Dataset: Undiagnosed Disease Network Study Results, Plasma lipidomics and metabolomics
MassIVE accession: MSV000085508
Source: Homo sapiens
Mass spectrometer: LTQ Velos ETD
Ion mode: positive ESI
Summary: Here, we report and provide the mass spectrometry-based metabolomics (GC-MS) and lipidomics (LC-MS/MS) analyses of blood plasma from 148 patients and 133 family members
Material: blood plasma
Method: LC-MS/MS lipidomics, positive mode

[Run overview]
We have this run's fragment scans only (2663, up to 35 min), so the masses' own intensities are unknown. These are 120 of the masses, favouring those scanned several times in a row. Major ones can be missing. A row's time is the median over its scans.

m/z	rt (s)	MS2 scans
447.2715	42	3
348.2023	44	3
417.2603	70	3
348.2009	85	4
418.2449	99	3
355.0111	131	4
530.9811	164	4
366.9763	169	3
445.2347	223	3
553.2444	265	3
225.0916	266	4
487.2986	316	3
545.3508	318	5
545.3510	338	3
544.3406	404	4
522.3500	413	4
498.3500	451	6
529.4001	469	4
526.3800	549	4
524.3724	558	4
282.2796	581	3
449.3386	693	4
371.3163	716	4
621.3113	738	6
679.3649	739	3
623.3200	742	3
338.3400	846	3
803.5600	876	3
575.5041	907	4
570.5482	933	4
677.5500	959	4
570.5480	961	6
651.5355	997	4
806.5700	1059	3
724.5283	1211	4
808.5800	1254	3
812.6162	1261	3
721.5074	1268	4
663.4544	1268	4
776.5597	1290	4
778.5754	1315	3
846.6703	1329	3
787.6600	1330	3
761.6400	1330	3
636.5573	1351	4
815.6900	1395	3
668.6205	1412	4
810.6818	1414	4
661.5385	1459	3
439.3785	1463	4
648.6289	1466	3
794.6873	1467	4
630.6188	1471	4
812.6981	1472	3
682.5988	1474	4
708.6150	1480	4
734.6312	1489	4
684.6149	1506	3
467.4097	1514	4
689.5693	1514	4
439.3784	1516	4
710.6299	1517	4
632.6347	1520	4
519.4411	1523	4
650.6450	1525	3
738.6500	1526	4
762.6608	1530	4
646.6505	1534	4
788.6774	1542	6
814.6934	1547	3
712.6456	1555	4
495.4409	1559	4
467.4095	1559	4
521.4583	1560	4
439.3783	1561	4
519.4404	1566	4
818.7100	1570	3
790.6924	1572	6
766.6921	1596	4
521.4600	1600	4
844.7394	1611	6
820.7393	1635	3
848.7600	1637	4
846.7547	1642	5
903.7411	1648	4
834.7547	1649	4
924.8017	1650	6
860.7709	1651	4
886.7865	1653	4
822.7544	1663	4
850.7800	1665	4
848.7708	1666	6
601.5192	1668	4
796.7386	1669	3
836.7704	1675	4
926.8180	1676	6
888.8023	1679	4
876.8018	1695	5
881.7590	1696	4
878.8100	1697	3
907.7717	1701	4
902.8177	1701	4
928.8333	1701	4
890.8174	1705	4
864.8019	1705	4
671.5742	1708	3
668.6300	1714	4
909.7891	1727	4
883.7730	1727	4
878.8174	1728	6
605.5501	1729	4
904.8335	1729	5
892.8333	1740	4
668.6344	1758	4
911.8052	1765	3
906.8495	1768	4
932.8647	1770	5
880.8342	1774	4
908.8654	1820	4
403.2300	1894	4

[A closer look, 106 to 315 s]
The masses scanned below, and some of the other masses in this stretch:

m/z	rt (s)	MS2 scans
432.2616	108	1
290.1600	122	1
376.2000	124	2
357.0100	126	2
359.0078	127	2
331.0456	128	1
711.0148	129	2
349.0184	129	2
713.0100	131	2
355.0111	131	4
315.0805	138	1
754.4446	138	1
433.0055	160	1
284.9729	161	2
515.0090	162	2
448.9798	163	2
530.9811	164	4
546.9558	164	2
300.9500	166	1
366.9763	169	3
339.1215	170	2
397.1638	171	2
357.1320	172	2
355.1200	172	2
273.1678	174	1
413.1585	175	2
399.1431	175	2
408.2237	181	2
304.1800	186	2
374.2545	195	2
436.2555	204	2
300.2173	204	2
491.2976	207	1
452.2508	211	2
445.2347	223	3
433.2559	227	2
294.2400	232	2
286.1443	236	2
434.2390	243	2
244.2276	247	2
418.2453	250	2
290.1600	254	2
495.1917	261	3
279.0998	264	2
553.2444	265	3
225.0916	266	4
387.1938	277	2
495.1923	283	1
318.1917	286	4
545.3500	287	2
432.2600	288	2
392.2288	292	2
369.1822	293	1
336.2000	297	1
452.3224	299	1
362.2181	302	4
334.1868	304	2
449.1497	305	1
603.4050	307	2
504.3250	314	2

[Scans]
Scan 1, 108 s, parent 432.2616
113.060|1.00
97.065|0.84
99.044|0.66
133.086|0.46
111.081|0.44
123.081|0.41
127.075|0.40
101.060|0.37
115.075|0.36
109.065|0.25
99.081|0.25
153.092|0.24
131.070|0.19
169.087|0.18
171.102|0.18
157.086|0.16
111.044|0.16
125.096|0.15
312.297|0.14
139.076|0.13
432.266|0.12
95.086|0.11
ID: Small ions: 171.102 C9H15O3+, 169.087 C9H13O3+, 153.092 C9H13O2+, 133.086 C6H13O3+, 131.070 C6H11O3+, 127.075 C7H11O2+, 125.096 C8H13O+, 123.081 C8H11O+, 115.075 C6H11O2+, 113.060 C6H9O2+, 111.081 C7H11O+, 111.044 C6H7O2+, 109.065 C7H9O+, 101.060 C5H9O2+, 99.081 C6H11O+, 99.044 C5H7O2+, 97.065 C6H9O+, 95.086 C7H11+.

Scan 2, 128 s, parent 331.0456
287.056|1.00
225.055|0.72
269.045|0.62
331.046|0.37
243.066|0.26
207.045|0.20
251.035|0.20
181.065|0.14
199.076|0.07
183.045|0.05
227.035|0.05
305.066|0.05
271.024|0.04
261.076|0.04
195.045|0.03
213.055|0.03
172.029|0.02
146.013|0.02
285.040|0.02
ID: Precursor ion composition C16H11O8+; no structure assigned.
Peak assignments:
  331.046: precursor
  287.056: C15H11O6+ (CO2 lost)
  269.045: C15H9O5+ (CH2O3 lost)
  243.066: C14H11O4+ (C2O4 lost)
  227.035: C13H7O4+
  225.055: C14H9O3+
  199.076: C13H11O2+
  183.045: C12H7O2+
  181.065: C13H9O+

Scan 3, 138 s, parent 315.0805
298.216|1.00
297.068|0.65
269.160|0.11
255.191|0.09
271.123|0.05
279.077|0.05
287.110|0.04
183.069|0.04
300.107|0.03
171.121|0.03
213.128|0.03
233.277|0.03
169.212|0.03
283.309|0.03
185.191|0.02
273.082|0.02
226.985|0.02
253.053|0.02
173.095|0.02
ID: The ion is C10H16N2NaO8+. Another ion of the same compound would help confirm this.

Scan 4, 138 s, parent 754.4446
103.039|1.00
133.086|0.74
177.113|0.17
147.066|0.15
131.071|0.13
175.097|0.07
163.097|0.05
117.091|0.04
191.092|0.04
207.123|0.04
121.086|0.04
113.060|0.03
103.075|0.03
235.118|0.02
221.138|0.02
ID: Likely formula C32H64O18 ([M+NH4]+, ion C32H68NO18+).
Peak assignments:
  177.113: C8H17O4+
  175.097: C8H15O4+
  163.097: C7H15O4+
  147.066: C6H11O4+
  133.086: C6H13O3+
  131.071: C6H11O3+
  117.091: C6H13O2+
  103.039: C4H7O3+

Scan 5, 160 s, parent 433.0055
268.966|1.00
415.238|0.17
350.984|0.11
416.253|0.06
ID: Likely inorganic or metal-containing ion. This scan alone may not settle the call.

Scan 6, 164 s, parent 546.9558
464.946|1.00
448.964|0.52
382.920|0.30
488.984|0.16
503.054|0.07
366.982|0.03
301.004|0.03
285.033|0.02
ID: Likely inorganic or metal-containing ion.

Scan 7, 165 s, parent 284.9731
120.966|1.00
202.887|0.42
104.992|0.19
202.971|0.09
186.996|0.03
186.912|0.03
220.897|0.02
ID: Likely inorganic or metal-containing ion.

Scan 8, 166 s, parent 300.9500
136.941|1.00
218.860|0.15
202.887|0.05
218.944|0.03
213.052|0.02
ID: Likely inorganic or metal-containing ion.

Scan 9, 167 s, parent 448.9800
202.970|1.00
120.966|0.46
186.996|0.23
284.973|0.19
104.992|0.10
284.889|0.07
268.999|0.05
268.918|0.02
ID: Likely inorganic or metal-containing ion.

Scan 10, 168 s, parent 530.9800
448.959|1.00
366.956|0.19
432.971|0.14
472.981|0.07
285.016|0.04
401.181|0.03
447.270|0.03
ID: Likely inorganic or metal-containing ion.

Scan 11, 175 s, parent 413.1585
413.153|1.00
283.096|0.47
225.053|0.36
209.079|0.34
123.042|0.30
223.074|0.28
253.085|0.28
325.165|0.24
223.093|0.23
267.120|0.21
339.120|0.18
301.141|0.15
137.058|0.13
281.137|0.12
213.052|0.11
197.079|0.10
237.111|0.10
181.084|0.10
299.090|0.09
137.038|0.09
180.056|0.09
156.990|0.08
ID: Not annotated.

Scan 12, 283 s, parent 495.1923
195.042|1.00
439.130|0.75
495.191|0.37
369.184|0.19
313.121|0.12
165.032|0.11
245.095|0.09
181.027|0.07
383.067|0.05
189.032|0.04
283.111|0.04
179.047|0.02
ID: Neutral losses: C4H8 to 439.130. Ranked ion formulas (unconfirmed): C25H32N2NaO5S+, score 0.12.

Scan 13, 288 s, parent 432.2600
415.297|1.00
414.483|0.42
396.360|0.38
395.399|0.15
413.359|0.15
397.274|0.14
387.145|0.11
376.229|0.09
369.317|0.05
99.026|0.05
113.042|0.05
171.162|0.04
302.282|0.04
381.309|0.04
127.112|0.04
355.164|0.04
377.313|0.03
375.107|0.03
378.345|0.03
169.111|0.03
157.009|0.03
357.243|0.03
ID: Ion formula probably C21H38NO8+. This scan alone may not settle the call. Much of the strong signal is not assigned to this ion.

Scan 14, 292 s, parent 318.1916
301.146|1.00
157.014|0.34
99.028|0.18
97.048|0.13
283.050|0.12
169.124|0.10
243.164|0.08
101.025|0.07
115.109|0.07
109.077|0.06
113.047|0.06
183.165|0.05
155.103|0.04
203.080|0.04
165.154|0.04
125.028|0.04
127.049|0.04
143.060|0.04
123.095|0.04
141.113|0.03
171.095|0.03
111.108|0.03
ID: The ion is C15H28NO6+. This scan alone may not settle the call. Much of the strong signal is not assigned to this ion.

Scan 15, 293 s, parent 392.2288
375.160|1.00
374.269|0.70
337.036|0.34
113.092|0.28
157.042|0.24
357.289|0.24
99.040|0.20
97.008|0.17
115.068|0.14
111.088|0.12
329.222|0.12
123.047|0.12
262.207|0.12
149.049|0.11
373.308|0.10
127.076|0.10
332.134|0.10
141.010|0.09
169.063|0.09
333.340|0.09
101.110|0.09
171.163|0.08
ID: Ion formula probably C18H34NO8+. This scan alone may not settle the call. Much of the strong signal is not assigned to this ion.

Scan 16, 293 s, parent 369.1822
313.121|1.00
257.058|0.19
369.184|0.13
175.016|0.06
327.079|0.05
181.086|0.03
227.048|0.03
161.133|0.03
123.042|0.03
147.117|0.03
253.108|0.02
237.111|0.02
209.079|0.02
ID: Ion formula probably C21H25N2O4+. This scan alone may not settle the call.

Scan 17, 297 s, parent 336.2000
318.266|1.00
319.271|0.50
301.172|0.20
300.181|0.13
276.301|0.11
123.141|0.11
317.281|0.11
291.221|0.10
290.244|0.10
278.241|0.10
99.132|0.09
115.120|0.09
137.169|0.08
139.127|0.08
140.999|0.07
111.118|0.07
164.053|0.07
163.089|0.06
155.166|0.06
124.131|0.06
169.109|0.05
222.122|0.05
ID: Small ions: 169.109 C7H13N4O+, 111.118 C8H15+.

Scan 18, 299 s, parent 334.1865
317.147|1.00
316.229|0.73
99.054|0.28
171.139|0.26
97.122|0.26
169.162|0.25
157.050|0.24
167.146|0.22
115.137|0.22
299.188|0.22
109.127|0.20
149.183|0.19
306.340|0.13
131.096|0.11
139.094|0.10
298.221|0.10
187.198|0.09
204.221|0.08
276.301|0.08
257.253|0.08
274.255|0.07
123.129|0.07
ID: The ion is C15H28NO7+. This scan alone may not settle the call.

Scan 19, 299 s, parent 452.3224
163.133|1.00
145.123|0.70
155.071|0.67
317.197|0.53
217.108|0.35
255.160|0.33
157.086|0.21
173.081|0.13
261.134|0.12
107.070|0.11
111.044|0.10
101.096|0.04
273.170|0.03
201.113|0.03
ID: [M+NH4]+ of C22H42O8, probably Bis[2-(2-butoxyethoxy)ethyl] hexandioate, CCCCOCCOCCOC(=O)CCCCC(=O)OCCOCCOCCCC.
Ranked candidates for C22H42O8 [M+NH4]+:
  Bis[2-(2-butoxyethoxy)ethyl] hexandioate, CCCCOCCOCCOC(=O)CCCCC(=O)OCCOCCOCCCC (0.72)
  bis[2-[2-(2-methylpropoxy)ethoxy]ethyl] hexanedioate, CC(C)COCCOCCOC(=O)CCCCC(=O)OCCOCCOCC(C)C (0.07)
  bis[2-(2-butoxyethoxy)ethyl] 3-methylpentanedioate, CCCCOCCOCCOC(=O)CC(C)CC(=O)OCCOCCOCCCC (0.03)
  none of these (0.18)
Peak assignments:
  217.108: C10H17O5+
  173.081: C8H13O4+
  163.133: C8H19O3+ (piece *OCCOCCOCCCC)
  157.086: C8H13O3+
  155.071: C8H11O3+
  145.123: C8H17O2+ (piece *CCOCCOCCCC)
  111.044: C6H7O2+
  107.070: C4H11O3+

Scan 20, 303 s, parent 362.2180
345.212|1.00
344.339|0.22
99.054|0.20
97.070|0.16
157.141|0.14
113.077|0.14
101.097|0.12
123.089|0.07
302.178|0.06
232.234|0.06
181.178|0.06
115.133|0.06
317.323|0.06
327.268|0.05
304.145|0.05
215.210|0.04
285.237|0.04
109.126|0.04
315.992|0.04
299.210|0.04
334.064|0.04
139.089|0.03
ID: The ion is C17H32NO7+. This scan alone may not settle the call.

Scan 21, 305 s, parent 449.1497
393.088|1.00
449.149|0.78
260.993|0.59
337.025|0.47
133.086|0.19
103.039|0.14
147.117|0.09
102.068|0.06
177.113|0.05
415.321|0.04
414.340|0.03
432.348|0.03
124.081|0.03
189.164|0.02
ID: Neutral losses: C4H8 to 393.088. Ranked ion formulas (unconfirmed): C20H25N4O6S+, score 0.58. If right, neutral C20H24N4O6S, [M+H]+. Assuming C20H25N4O6S+: fragments: 393.088 C16H17N4O6S+, 337.025 C12H9N4O6S+, 260.993 C6H5N4O6S+, 177.113 C8H17O4+, 147.117 C11H15+, 133.086 C6H13O3+, 103.039 C4H7O3+.

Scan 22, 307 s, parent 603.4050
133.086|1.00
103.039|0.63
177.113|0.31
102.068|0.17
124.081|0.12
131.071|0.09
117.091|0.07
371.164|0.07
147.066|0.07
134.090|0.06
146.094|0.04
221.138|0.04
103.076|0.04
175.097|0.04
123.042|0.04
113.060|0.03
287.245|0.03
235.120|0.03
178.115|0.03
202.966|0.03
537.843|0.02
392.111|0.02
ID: Small ions: 133.086 C6H13O3+, 131.071 C6H11O3+, 117.091 C6H13O2+, 103.039 C4H7O3+.

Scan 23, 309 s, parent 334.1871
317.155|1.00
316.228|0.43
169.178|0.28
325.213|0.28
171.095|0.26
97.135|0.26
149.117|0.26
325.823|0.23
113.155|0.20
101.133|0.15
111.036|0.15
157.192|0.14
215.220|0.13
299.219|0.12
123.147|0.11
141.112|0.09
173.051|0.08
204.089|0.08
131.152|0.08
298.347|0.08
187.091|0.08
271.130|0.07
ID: Ion formula probably C15H28NO7+. This scan alone may not settle the call. Much of the strong signal is not assigned to this ion.

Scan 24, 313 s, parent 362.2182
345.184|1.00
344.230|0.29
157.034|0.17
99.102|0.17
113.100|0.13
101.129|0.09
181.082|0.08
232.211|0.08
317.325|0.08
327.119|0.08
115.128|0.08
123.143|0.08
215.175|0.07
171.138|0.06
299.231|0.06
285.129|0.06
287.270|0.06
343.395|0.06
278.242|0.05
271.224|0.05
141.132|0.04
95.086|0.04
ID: The ion is C17H32NO7+. This scan alone may not settle the call. Much of the strong signal is not assigned to this ion.

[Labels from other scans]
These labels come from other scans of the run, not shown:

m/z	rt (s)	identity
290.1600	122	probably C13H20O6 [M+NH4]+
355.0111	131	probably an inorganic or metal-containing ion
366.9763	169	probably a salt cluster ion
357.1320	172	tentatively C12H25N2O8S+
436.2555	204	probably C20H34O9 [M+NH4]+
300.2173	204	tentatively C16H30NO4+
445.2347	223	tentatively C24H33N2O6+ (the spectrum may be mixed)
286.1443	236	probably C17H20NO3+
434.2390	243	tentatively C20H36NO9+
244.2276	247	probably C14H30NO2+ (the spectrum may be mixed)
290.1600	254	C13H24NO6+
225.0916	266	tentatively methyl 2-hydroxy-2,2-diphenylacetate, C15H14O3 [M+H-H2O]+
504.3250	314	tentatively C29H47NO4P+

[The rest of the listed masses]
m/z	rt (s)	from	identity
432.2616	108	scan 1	unknown
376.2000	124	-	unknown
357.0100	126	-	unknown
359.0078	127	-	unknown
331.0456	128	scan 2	C16H11O8+
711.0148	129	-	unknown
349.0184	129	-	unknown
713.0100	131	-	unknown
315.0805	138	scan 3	probably C10H16N2NaO8+
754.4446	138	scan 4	probably C32H64O18 [M+NH4]+
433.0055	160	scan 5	probably an inorganic or metal-containing ion
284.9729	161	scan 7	probably an inorganic or metal-containing ion
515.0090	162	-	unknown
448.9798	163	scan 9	probably an inorganic or metal-containing ion
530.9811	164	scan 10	probably an inorganic or metal-containing ion
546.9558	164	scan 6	probably an inorganic or metal-containing ion
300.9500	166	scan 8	probably an inorganic or metal-containing ion
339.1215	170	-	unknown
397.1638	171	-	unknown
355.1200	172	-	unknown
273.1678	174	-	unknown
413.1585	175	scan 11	unknown
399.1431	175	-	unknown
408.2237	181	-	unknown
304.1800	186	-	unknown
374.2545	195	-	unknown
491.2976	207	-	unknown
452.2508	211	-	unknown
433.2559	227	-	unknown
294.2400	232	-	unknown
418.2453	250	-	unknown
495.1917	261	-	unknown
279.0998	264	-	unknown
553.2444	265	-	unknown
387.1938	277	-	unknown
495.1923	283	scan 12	unknown
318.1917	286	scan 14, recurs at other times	probably C15H28NO6+ (the spectrum may be mixed) (perhaps background, or a peak's tail)
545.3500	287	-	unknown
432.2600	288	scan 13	tentatively C21H38NO8+ (the spectrum may be mixed)
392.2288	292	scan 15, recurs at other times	tentatively C18H34NO8+ (the spectrum may be mixed) (perhaps background, or a peak's tail)
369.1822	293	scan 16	tentatively C21H25N2O4+
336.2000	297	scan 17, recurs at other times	unknown (perhaps background, or a peak's tail)
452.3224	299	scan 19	likely Bis[2-(2-butoxyethoxy)ethyl] hexandioate, C22H42O8 [M+NH4]+, usually a lab contaminant
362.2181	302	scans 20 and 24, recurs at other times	probably C17H32NO7+ (perhaps background, or a peak's tail)
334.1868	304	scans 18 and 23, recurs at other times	probably C15H28NO7+ (perhaps background, or a peak's tail)
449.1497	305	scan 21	unknown
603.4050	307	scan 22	unknown